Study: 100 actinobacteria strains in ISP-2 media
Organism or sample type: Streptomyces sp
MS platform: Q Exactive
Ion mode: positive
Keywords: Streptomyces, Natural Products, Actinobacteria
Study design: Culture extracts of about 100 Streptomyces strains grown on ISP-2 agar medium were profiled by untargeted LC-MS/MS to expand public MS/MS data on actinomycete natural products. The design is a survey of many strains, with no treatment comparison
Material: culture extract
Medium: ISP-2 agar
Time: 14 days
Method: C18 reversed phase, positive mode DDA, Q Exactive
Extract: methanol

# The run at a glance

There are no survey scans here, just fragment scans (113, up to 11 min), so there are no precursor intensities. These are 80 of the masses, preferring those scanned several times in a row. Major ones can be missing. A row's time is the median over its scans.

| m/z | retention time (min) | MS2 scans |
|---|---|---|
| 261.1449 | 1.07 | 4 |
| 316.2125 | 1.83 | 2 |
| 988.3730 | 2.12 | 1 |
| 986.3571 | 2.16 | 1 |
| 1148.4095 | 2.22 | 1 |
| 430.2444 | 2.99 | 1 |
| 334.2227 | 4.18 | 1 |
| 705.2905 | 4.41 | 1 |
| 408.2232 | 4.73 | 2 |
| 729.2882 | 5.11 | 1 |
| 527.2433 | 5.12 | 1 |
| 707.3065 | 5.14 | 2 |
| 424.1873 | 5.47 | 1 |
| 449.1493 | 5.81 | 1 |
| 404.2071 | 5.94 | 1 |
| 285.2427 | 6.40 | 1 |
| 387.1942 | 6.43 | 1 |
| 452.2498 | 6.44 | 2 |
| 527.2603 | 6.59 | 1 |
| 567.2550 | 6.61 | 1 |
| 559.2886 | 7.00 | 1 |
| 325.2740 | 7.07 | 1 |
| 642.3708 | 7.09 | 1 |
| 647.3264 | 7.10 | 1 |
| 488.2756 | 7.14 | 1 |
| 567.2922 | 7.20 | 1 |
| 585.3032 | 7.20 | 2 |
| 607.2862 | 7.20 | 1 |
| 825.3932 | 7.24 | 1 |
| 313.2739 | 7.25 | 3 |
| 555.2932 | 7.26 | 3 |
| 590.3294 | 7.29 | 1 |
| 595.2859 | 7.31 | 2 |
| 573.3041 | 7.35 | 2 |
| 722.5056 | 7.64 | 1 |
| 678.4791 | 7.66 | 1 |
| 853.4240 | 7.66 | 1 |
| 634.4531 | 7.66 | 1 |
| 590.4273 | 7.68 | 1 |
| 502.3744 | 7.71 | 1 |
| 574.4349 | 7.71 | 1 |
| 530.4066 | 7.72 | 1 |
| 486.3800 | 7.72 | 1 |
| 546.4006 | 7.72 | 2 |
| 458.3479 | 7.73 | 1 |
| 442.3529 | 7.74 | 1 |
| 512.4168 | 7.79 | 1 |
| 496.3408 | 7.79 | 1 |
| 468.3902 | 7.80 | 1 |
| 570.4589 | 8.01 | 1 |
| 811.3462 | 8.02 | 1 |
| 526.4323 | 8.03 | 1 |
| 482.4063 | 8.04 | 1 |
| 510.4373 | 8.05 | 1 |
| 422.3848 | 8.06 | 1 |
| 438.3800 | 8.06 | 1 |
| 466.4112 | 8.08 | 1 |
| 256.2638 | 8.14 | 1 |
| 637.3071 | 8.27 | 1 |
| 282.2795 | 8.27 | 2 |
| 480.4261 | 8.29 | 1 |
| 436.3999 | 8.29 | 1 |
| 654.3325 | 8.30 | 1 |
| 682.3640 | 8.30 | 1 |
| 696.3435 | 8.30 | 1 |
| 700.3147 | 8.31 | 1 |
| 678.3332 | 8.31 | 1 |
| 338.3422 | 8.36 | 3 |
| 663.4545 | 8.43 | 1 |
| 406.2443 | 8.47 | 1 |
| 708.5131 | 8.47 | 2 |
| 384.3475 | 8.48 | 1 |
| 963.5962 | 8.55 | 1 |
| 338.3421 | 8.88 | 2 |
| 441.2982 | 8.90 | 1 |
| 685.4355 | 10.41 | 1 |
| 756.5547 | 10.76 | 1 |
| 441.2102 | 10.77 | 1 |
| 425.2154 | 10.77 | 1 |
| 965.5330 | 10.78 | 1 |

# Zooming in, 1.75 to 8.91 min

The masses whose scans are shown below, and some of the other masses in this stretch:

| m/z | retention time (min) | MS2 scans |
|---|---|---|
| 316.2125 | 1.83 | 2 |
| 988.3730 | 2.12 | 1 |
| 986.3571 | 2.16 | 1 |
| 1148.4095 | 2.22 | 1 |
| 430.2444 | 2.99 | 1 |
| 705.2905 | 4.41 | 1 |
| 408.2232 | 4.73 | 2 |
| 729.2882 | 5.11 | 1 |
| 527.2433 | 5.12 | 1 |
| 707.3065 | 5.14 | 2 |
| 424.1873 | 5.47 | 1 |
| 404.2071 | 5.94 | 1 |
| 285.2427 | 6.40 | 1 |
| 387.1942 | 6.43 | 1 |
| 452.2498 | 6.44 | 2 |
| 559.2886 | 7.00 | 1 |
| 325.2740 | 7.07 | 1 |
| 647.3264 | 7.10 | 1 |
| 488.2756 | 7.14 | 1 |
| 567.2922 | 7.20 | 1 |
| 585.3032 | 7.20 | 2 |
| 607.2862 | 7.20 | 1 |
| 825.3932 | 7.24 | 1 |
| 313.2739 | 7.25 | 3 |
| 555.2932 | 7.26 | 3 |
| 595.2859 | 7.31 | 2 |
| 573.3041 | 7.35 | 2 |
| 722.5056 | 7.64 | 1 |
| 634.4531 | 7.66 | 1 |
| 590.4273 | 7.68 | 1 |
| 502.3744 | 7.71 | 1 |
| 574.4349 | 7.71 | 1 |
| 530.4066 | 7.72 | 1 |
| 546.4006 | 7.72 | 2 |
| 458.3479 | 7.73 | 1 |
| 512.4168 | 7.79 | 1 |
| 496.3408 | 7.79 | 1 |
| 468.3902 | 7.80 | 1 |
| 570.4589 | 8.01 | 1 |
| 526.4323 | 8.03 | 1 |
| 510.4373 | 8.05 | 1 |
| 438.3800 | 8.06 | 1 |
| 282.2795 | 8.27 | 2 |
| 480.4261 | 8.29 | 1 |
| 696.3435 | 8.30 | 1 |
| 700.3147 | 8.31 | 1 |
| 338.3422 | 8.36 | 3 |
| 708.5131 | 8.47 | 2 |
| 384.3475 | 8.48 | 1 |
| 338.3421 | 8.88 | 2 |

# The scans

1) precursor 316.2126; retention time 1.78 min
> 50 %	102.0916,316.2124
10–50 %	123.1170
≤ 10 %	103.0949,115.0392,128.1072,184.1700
Ion C16H30NO5+, likely [M+H]+ of C16H29NO5; structure open. Confidence 0.91. Likely class: Fatty Acyls.
Assigned peaks: 102.0916 C5H12NO+ | 123.1170 C9H15+ loss of C7H15NO5 | 316.2124 C16H30NO5+ precursor
Candidates for C16H29NO5 [M+H]+, with the chance of each: COC(=O)CCC(=O)OCCN1C(C)(C)CC(O)CC1(C)C 0.11 | CC1(C)CC(OC(=O)CCCC(=O)O)CC(C)(C)N1CCO (in silico) 0.03 | COC(=O)CCC(=O)OC1CC(C)(C)N(CCO)C(C)(C)C1 (in silico) 0.03 | other 0.83

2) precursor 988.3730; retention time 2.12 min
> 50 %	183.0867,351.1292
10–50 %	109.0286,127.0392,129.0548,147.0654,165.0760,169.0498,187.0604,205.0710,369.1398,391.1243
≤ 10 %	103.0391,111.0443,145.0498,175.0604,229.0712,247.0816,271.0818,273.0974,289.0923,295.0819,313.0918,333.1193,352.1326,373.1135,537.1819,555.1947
By mass alone: 129.0548 C6H9O3+, 127.0392 C6H7O3+, 109.0286 C6H5O2+. No formula scored well. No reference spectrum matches.

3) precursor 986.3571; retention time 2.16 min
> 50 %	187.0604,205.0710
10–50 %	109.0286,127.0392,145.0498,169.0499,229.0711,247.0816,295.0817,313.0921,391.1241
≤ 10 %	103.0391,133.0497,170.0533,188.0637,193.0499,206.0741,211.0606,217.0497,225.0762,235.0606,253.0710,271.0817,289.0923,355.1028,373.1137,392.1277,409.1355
By mass alone: 127.0392 C6H7O3+, 109.0286 C6H5O2+. No formula scored well. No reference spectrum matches.

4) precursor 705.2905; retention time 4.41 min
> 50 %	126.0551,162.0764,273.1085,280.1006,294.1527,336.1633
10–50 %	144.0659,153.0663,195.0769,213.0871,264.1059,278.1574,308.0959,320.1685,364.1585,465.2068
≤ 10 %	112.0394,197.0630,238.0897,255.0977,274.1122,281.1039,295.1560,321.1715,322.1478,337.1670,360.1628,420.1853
Level 4: C31H45NO14S | [M+NH4]+.
Assigned peaks: 112.0394 C5H6NO2+ | 126.0551 C6H8NO2+ | 144.0659 C6H10NO3+ | 153.0663 C7H9N2O2+ | 162.0764 C6H12NO4+ | 195.0769 C9H11N2O3+ | 213.0871 C9H13N2O4+ | 238.0897 C12H16NO2S+ | 255.0977 C11H15N2O5+ | 264.1059 C14H18NO2S+ | 273.1085 C11H17N2O6+ | 278.1574 C16H24NOS+ | 280.1006 C14H18NO3S+ | 294.1527 C16H24NO2S+ | 320.1685 C18H26NO2S+ | 322.1478 C17H24NO3S+ | 336.1633 C18H26NO3S+

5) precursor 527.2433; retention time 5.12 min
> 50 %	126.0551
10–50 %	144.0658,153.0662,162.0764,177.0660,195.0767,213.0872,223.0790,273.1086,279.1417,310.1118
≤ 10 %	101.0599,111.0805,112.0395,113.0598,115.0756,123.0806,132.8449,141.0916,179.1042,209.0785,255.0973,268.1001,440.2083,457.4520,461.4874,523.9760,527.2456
By mass alone: 144.0658 C6H10NO3+, 126.0551 C6H8NO2+, 113.0598 C6H9O2+. No formula scored well. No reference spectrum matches.

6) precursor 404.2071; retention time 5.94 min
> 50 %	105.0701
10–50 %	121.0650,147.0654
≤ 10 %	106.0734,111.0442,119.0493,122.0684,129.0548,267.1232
Ion C22H30NO6+, likely [M+NH4]+ of C22H26O6; structure open. Confidence 0.95.
Assigned peaks: 105.0701 C8H9+ | 121.0650 C8H9O+ | 129.0548 C6H9O3+ | 147.0654 C6H11O4+
Candidates for C22H26O6 [M+NH4]+, with the chance of each: Cc1ccc(C2OC3COC(c4ccc(C)cc4)OC3C(C(O)CO)O2)cc1 0.47 | Cc1ccc(C2OCC(C(O)C(O)C3COC(c4ccc(C)cc4)O3)O2)cc1 0.09 | Cc1ccccc1C1OC2COC(c3ccccc3C)OC2C(C(O)CO)O1 0.04 | Cc1ccc(C2OCC(C3OC(c4ccc(C)cc4)OC3C(O)CO)O2)cc1 0.03 | other 0.37

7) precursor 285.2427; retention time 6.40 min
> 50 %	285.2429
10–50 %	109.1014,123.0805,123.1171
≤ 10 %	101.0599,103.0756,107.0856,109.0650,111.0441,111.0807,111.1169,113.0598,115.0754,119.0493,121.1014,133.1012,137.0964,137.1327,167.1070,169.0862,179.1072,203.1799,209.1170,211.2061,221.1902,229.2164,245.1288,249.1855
Ion formula probably C17H33O3+. Confidence 0.88.
Assigned peaks: 101.0599 C5H9O2+ loss of C12H24O | 103.0756 C5H11O2+ loss of C12H22O | 107.0856 C8H11+ | 109.0650 C7H9O+ | 109.1014 C8H13+ loss of C9H20O3 | 111.0441 C6H7O2+ | 111.0807 C7H11O+ loss of C10H22O2 | 111.1169 C8H15+ loss of C9H18O3 | 113.0598 C6H9O2+ loss of C11H24O | 115.0754 C6H11O2+ loss of C11H22O | 121.1014 C9H13+ | 123.1171 C9H15+ loss of C8H18O3 | 133.1012 C10H13+ | 137.0964 C9H13O+ | 137.1327 C10H17+ loss of C7H16O3 | 203.1799 C15H23+ | 211.2061 C14H27O+ loss of C3H6O2 | 221.1902 C15H25O+ | 229.2164 C14H29O2+ loss of C3H4O | 285.2429 C17H33O3+ precursor

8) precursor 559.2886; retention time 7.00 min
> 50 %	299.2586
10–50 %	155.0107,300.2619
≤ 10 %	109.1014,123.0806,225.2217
Ion formula C24H48O12P+; adduct and structure open. Confidence 0.99.
Assigned peaks: 155.0107 C3H8O5P+ | 299.2586 C18H35O3+

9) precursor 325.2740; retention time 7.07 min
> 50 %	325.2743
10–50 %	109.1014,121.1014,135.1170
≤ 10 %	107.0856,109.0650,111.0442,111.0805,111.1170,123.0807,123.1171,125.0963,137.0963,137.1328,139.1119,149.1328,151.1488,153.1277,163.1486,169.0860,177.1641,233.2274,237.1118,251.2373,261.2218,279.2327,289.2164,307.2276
Ion formula C20H37O3+; adduct and structure open. Confidence 0.98.
Assigned peaks: 107.0856 C8H11+ | 109.0650 C7H9O+ | 109.1014 C8H13+ | 111.0442 C6H7O2+ | 111.0805 C7H11O+ | 111.1170 C8H15+ | 121.1014 C9H13+ | 123.1171 C9H15+ | 125.0963 C8H13O+ | 135.1170 C10H15+ loss of C10H22O3 | 137.0963 C9H13O+ loss of C11H24O2 | 137.1328 C10H17+ loss of C10H20O3 | 139.1119 C9H15O+ loss of C11H22O2 | 149.1328 C11H17+ loss of C9H20O3 | 151.1488 C11H19+ loss of C9H18O3 | 153.1277 C10H17O+ loss of C10H20O2 | 163.1486 C12H19+ loss of C8H18O3 | 169.0860 C9H13O3+ loss of C11H24 | 177.1641 C13H21+ loss of C7H16O3 | 233.2274 C17H29+ loss of C3H8O3 | 251.2373 C17H31O+ loss of C3H6O2 | 261.2218 C18H29O+ | 279.2327 C18H31O2+ loss of C2H6O | 325.2743 C20H37O3+ precursor

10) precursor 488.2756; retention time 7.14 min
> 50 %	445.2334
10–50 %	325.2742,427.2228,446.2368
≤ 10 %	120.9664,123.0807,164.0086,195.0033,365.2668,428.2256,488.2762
Ion C22H44NNaO7P+, likely [M+Na]+ of C22H44NO7P; structure open. Confidence 0.98.
Assigned peaks: 325.2742 C20H37O3+ loss of C2H7NNaO4P | 427.2228 C20H37NaO6P+ loss of C2H7NO | 445.2334 C20H39NaO7P+ loss of C2H5N | 488.2762 C22H44NNaO7P+ precursor

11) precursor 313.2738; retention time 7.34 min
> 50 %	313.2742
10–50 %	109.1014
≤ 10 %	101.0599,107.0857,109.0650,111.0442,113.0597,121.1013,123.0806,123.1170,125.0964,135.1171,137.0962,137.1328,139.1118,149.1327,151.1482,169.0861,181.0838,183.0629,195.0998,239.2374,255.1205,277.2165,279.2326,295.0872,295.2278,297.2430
Ion formula C19H37O3+; adduct and structure open. Confidence 0.92.
Assigned peaks: 101.0599 C5H9O2+ | 107.0857 C8H11+ | 109.0650 C7H9O+ | 109.1014 C8H13+ | 111.0442 C6H7O2+ | 113.0597 C6H9O2+ | 121.1013 C9H13+ | 123.1170 C9H15+ loss of C10H22O3 | 125.0964 C8H13O+ loss of C11H24O2 | 135.1171 C10H15+ | 137.0962 C9H13O+ | 137.1328 C10H17+ loss of C9H20O3 | 139.1118 C9H15O+ loss of C10H22O2 | 149.1327 C11H17+ | 151.1482 C11H19+ loss of C8H18O3 | 239.2374 C16H31O+ loss of C3H6O2 | 279.2326 C18H31O2+ | 297.2430 C18H33O3+ loss of CH4 | 313.2742 C19H37O3+ precursor

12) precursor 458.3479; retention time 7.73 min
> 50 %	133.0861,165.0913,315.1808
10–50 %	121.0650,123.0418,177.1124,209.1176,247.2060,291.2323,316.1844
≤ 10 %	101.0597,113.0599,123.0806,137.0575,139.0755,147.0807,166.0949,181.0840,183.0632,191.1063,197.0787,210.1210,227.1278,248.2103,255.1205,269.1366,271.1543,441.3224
Ion C25H48NO6+, likely [M+NH4]+ of C25H44O6; structure open. Confidence 0.97. Likely class: Benzene and substituted derivatives.
Assigned peaks: 121.0650 C8H9O+ | 147.0807 C10H11O+ | 165.0913 C10H13O2+ | 209.1176 C12H17O3+ | 227.1278 C12H19O4+ | 247.2060 C17H27O+ | 271.1543 C14H23O5+ loss of C11H25NO | 315.1808 C16H27O6+ loss of C9H21N | 441.3224 C25H45O6+ loss of NH3
Candidates for C25H44O6 [M+NH4]+, with the chance of each: CCCCCCC(C)(C)c1ccc(OCCOCCOCCOCCOCCO)cc1 0.43 | CCCCCCCCCc1ccc(OCCOCCOCCOCCOCCO)cc1 0.11 | CCCCCC(C)(CC)c1ccc(OCCOCCOCCOCCOCCO)cc1 0.04 | CCC(C)CCC(CC)c1ccc(OCCOCCOCCOCCOCCO)cc1 0.04 | other 0.38

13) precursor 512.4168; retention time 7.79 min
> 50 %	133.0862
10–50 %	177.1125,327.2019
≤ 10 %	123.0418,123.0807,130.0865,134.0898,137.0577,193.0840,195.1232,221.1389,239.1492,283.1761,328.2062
Ion C26H58NO8+, likely [M+NH4]+ of C26H54O8; structure open. Confidence 0.96.
Assigned peaks: 133.0862 C6H13O3+ | 177.1125 C8H17O4+ | 239.1492 C10H23O6+ | 283.1761 C12H27O7+ | 327.2019 C14H31O8+ loss of C12H27N
Candidates for C26H54O8 [M+NH4]+, with the chance of each: Dodecylheptaglycol, CCCCCCCCCCCCOCCOCCOCCOCCOCCOCCOCCO 0.38 | CCCCCCCCCCC(C)OCCOCCOCCOCCOCCOCCOCCO (in silico) 0.04 | CCCCCCCC(CCCC)OCCOCCOCCOCCOCCOCCOCCO 0.04 | other 0.54

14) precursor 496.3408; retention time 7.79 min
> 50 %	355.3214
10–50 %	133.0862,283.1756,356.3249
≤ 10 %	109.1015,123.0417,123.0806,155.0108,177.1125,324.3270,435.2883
Level 3: LPE 19:0 | C24H50NO7P | [M+H]+.
Assigned peaks: 155.0108 C3H8O5P+ | 324.3270 C21H42NO+ loss of C3H9O6P | 355.3214 C22H43O3+ loss of C2H8NO4P

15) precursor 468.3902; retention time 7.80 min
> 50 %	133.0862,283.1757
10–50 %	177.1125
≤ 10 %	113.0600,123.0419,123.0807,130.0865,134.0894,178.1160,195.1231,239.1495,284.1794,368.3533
Ion C24H54NO7+, likely [M+NH4]+ of C24H50O7; structure open. Confidence 0.96.
Assigned peaks: 195.1231 C8H19O5+ | 239.1495 C10H23O6+ | 283.1757 C12H27O7+ loss of C12H27N | 368.3533 C23H46NO2+

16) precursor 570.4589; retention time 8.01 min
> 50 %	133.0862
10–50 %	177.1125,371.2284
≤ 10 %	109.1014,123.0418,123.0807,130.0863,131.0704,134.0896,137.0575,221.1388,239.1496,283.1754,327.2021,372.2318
Ion C29H64NO9+, likely [M+NH4]+ of C29H60O9; structure open. Confidence 0.92. Likely class: Organooxygen compounds.
Assigned peaks: 133.0862 C6H13O3+ | 177.1125 C8H17O4+ | 221.1388 C10H21O5+ | 283.1754 C12H27O7+ | 327.2021 C14H31O8+ | 371.2284 C16H35O9+ loss of C13H29N
Candidates for C29H60O9 [M+NH4]+, with the chance of each: CCCCCCCCCCCC(C)OCCOCCOCCOCCOCCOCCOCCOCCO 0.27 | CCCCCCCCCCCCCOCCOCCOCCOCCOCCOCCOCCOCCO 0.18 | other 0.55

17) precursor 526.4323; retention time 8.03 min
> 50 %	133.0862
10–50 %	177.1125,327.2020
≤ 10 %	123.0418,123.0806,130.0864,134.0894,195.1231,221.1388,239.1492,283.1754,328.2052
Ion C27H60NO8+, likely [M+NH4]+ of C27H56O8; structure open. Confidence 0.98. Likely class: Organooxygen compounds.
Assigned peaks: 239.1492 C10H23O6+ | 283.1754 C12H27O7+ | 327.2020 C14H31O8+ loss of C13H29N
Candidates for C27H56O8 [M+NH4]+, with the chance of each: CCCCCCCCCCCCCOCCOCCOCCOCCOCCOCCOCCO 0.17 | CCCCCCCCCCCC(C)OCCOCCOCCOCCOCCOCCOCCO (in silico) 0.09 | other 0.74

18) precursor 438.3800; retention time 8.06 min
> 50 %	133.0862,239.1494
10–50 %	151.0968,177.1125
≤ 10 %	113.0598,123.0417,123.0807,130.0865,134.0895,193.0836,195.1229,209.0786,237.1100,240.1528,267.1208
Ion C23H52NO6+, likely [M+NH4]+ of C23H48O6; structure open. Confidence 0.92. Likely class: Organooxygen compounds.
Assigned peaks: 151.0968 C6H15O4+ | 195.1229 C8H19O5+ | 239.1494 C10H23O6+ loss of C13H29N
Candidates for C23H48O6 [M+NH4]+, with the chance of each: 2-[2-[2-[2-(2-tridecoxyethoxy)ethoxy]ethoxy]ethoxy]ethanol, CCCCCCCCCCCCCOCCOCCOCCOCCOCCO 0.13 | CCCCCCCCCCCC(C)OCCOCCOCCOCCOCCO (in silico) 0.12 | other 0.75

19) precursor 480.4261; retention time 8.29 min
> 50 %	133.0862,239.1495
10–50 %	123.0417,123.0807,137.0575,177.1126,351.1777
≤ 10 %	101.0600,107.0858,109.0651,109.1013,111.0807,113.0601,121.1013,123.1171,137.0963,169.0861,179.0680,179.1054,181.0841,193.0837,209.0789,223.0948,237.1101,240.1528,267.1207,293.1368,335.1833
By mass alone: 137.0963 C9H13O+, 133.0862 C6H13O3+, 123.1171 C9H15+, 121.1013 C9H13+, 113.0601 C6H9O2+, 111.0807 C7H11O+, 109.1013 C8H13+, 109.0651 C7H9O+, 107.0858 C8H11+, 101.0600 C5H9O2+. No formula scored well. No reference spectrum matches.

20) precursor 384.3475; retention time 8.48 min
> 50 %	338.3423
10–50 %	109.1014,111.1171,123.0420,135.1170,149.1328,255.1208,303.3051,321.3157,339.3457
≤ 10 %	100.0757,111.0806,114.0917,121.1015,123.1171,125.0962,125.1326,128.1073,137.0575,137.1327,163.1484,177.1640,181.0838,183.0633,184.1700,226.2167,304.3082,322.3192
Ion C23H46NO3+, likely [M+H]+ of C23H45NO3; structure open. Confidence 0.98.
Assigned peaks: 100.0757 C5H10NO+ | 109.1014 C8H13+ | 111.0806 C7H11O+ | 111.1171 C8H15+ | 114.0917 C6H12NO+ | 121.1015 C9H13+ | 123.1171 C9H15+ | 125.0962 C8H13O+ | 125.1326 C9H17+ | 128.1073 C7H14NO+ | 135.1170 C10H15+ | 137.1327 C10H17+ | 149.1328 C11H17+ | 163.1484 C12H19+ | 177.1640 C13H21+ | 184.1700 C11H22NO+ | 226.2167 C14H28NO+ loss of C9H18O2 | 303.3051 C22H39+ | 321.3157 C22H41O+ loss of CH5NO2 | 338.3423 C22H44NO+ loss of CH2O2

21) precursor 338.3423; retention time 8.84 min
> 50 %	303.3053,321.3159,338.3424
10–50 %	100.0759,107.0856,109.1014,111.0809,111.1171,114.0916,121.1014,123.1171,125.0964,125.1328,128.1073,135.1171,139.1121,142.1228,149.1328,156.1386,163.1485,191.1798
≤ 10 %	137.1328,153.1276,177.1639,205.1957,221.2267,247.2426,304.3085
[M+H]+ of FA 22:1 amide, C22H43NO; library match, given at the level the spectrum supports.
Assigned peaks: 109.1014 C8H13+ | 111.1171 C8H15+ | 114.0916 C6H12NO+ | 121.1014 C9H13+ | 123.1171 C9H15+ | 125.1328 C9H17+ | 128.1073 C7H14NO+ | 135.1171 C10H15+ | 137.1328 C10H17+ | 139.1121 C9H15O+ loss of C13H29N | 142.1228 C8H16NO+ loss of C14H28 | 149.1328 C11H17+ | 153.1276 C10H17O+ loss of C12H27N | 156.1386 C9H18NO+ loss of C13H26 | 163.1485 C12H19+ | 177.1639 C13H21+ | 303.3053 C22H39+ loss of H2O + NH3 | 321.3159 C22H41O+ loss of NH3 | 338.3424 C22H44NO+ precursor

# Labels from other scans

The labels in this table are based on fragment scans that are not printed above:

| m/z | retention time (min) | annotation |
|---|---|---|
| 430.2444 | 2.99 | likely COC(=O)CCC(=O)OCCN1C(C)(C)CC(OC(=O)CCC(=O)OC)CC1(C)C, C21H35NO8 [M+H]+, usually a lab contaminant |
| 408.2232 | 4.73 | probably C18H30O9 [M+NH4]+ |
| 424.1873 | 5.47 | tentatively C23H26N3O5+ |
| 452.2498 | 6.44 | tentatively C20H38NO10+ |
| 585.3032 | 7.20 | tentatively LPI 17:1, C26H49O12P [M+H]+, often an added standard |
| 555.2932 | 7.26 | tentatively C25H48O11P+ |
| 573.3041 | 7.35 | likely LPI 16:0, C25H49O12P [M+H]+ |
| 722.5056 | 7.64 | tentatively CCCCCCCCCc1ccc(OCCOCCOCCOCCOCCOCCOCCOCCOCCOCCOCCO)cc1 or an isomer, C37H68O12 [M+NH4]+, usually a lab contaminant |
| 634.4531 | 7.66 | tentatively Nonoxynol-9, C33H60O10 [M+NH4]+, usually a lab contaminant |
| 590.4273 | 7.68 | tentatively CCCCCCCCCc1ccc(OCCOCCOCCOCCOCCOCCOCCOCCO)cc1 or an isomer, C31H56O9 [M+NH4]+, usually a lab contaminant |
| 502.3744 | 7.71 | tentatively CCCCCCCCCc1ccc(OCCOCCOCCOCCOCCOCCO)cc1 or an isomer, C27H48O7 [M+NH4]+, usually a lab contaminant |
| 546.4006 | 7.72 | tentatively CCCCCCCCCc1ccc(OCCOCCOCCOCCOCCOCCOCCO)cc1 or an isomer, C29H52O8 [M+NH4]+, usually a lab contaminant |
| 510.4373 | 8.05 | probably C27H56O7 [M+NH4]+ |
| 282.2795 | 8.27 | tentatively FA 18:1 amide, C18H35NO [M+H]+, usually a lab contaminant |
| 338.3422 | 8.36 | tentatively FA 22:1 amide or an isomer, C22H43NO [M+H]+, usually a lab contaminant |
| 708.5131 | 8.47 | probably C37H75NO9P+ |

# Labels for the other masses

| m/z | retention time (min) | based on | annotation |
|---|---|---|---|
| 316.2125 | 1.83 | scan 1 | probably C16H29NO5 [M+H]+ |
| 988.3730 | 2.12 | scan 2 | unknown |
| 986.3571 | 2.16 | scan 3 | unknown |
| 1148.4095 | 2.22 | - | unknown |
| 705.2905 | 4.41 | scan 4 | probably C31H45NO14S [M+NH4]+ |
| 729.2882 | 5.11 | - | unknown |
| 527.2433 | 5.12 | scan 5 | unknown |
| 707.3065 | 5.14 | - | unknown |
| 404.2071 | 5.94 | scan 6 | probably C22H26O6 [M+NH4]+ |
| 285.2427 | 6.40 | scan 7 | tentatively C17H33O3+ |
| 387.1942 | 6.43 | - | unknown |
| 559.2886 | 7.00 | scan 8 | C24H48O12P+ |
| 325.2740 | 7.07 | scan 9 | C20H37O3+ |
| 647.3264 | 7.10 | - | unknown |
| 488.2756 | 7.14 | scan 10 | probably C22H44NO7P [M+Na]+ |
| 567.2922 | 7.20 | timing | probably [M+H-H2O]+ of the molecule that gives 585.3032 (tentatively LPI 17:1), often an added standard |
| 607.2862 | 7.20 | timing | probably [M+Na]+ of the molecule that gives 585.3032 (tentatively LPI 17:1), often an added standard |
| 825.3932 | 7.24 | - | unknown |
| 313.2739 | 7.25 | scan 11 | C19H37O3+ |
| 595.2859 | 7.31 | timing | probably [M+Na]+ of the molecule that gives 573.3041 (likely LPI 16:0) |
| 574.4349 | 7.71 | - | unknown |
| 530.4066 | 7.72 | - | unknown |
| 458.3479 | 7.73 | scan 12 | probably C25H44O6 [M+NH4]+, in a PEG-type series, so probably a contaminant |
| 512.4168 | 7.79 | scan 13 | probably C26H54O8 [M+NH4]+ |
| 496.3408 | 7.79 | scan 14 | LPE 19:0, C24H50NO7P [M+H]+ |
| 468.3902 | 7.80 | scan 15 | probably C24H50O7 [M+NH4]+ |
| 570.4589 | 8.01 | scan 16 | probably C29H60O9 [M+NH4]+ |
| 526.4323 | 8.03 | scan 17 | probably C27H56O8 [M+NH4]+ |
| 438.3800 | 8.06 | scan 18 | probably C23H48O6 [M+NH4]+ |
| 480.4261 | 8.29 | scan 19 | unknown |
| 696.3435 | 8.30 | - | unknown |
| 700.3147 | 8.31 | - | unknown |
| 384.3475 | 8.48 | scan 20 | probably C23H45NO3 [M+H]+ |
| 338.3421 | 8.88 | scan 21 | putatively FA 22:1 amide, C22H43NO [M+H]+, usually a lab contaminant |

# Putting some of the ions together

- At 7.20 min, 3 masses probably come from one molecule, tentatively LPI 17:1 (C26H49O12P), often an added standard: 585.3032 [M+H]+, 607.2862 [M+Na]+ and 567.2922 [M+H-H2O]+.
- At 7.35 min, 2 masses probably come from one molecule, likely LPI 16:0 (C25H49O12P): 573.3041 [M+H]+ and 595.2859 [M+Na]+.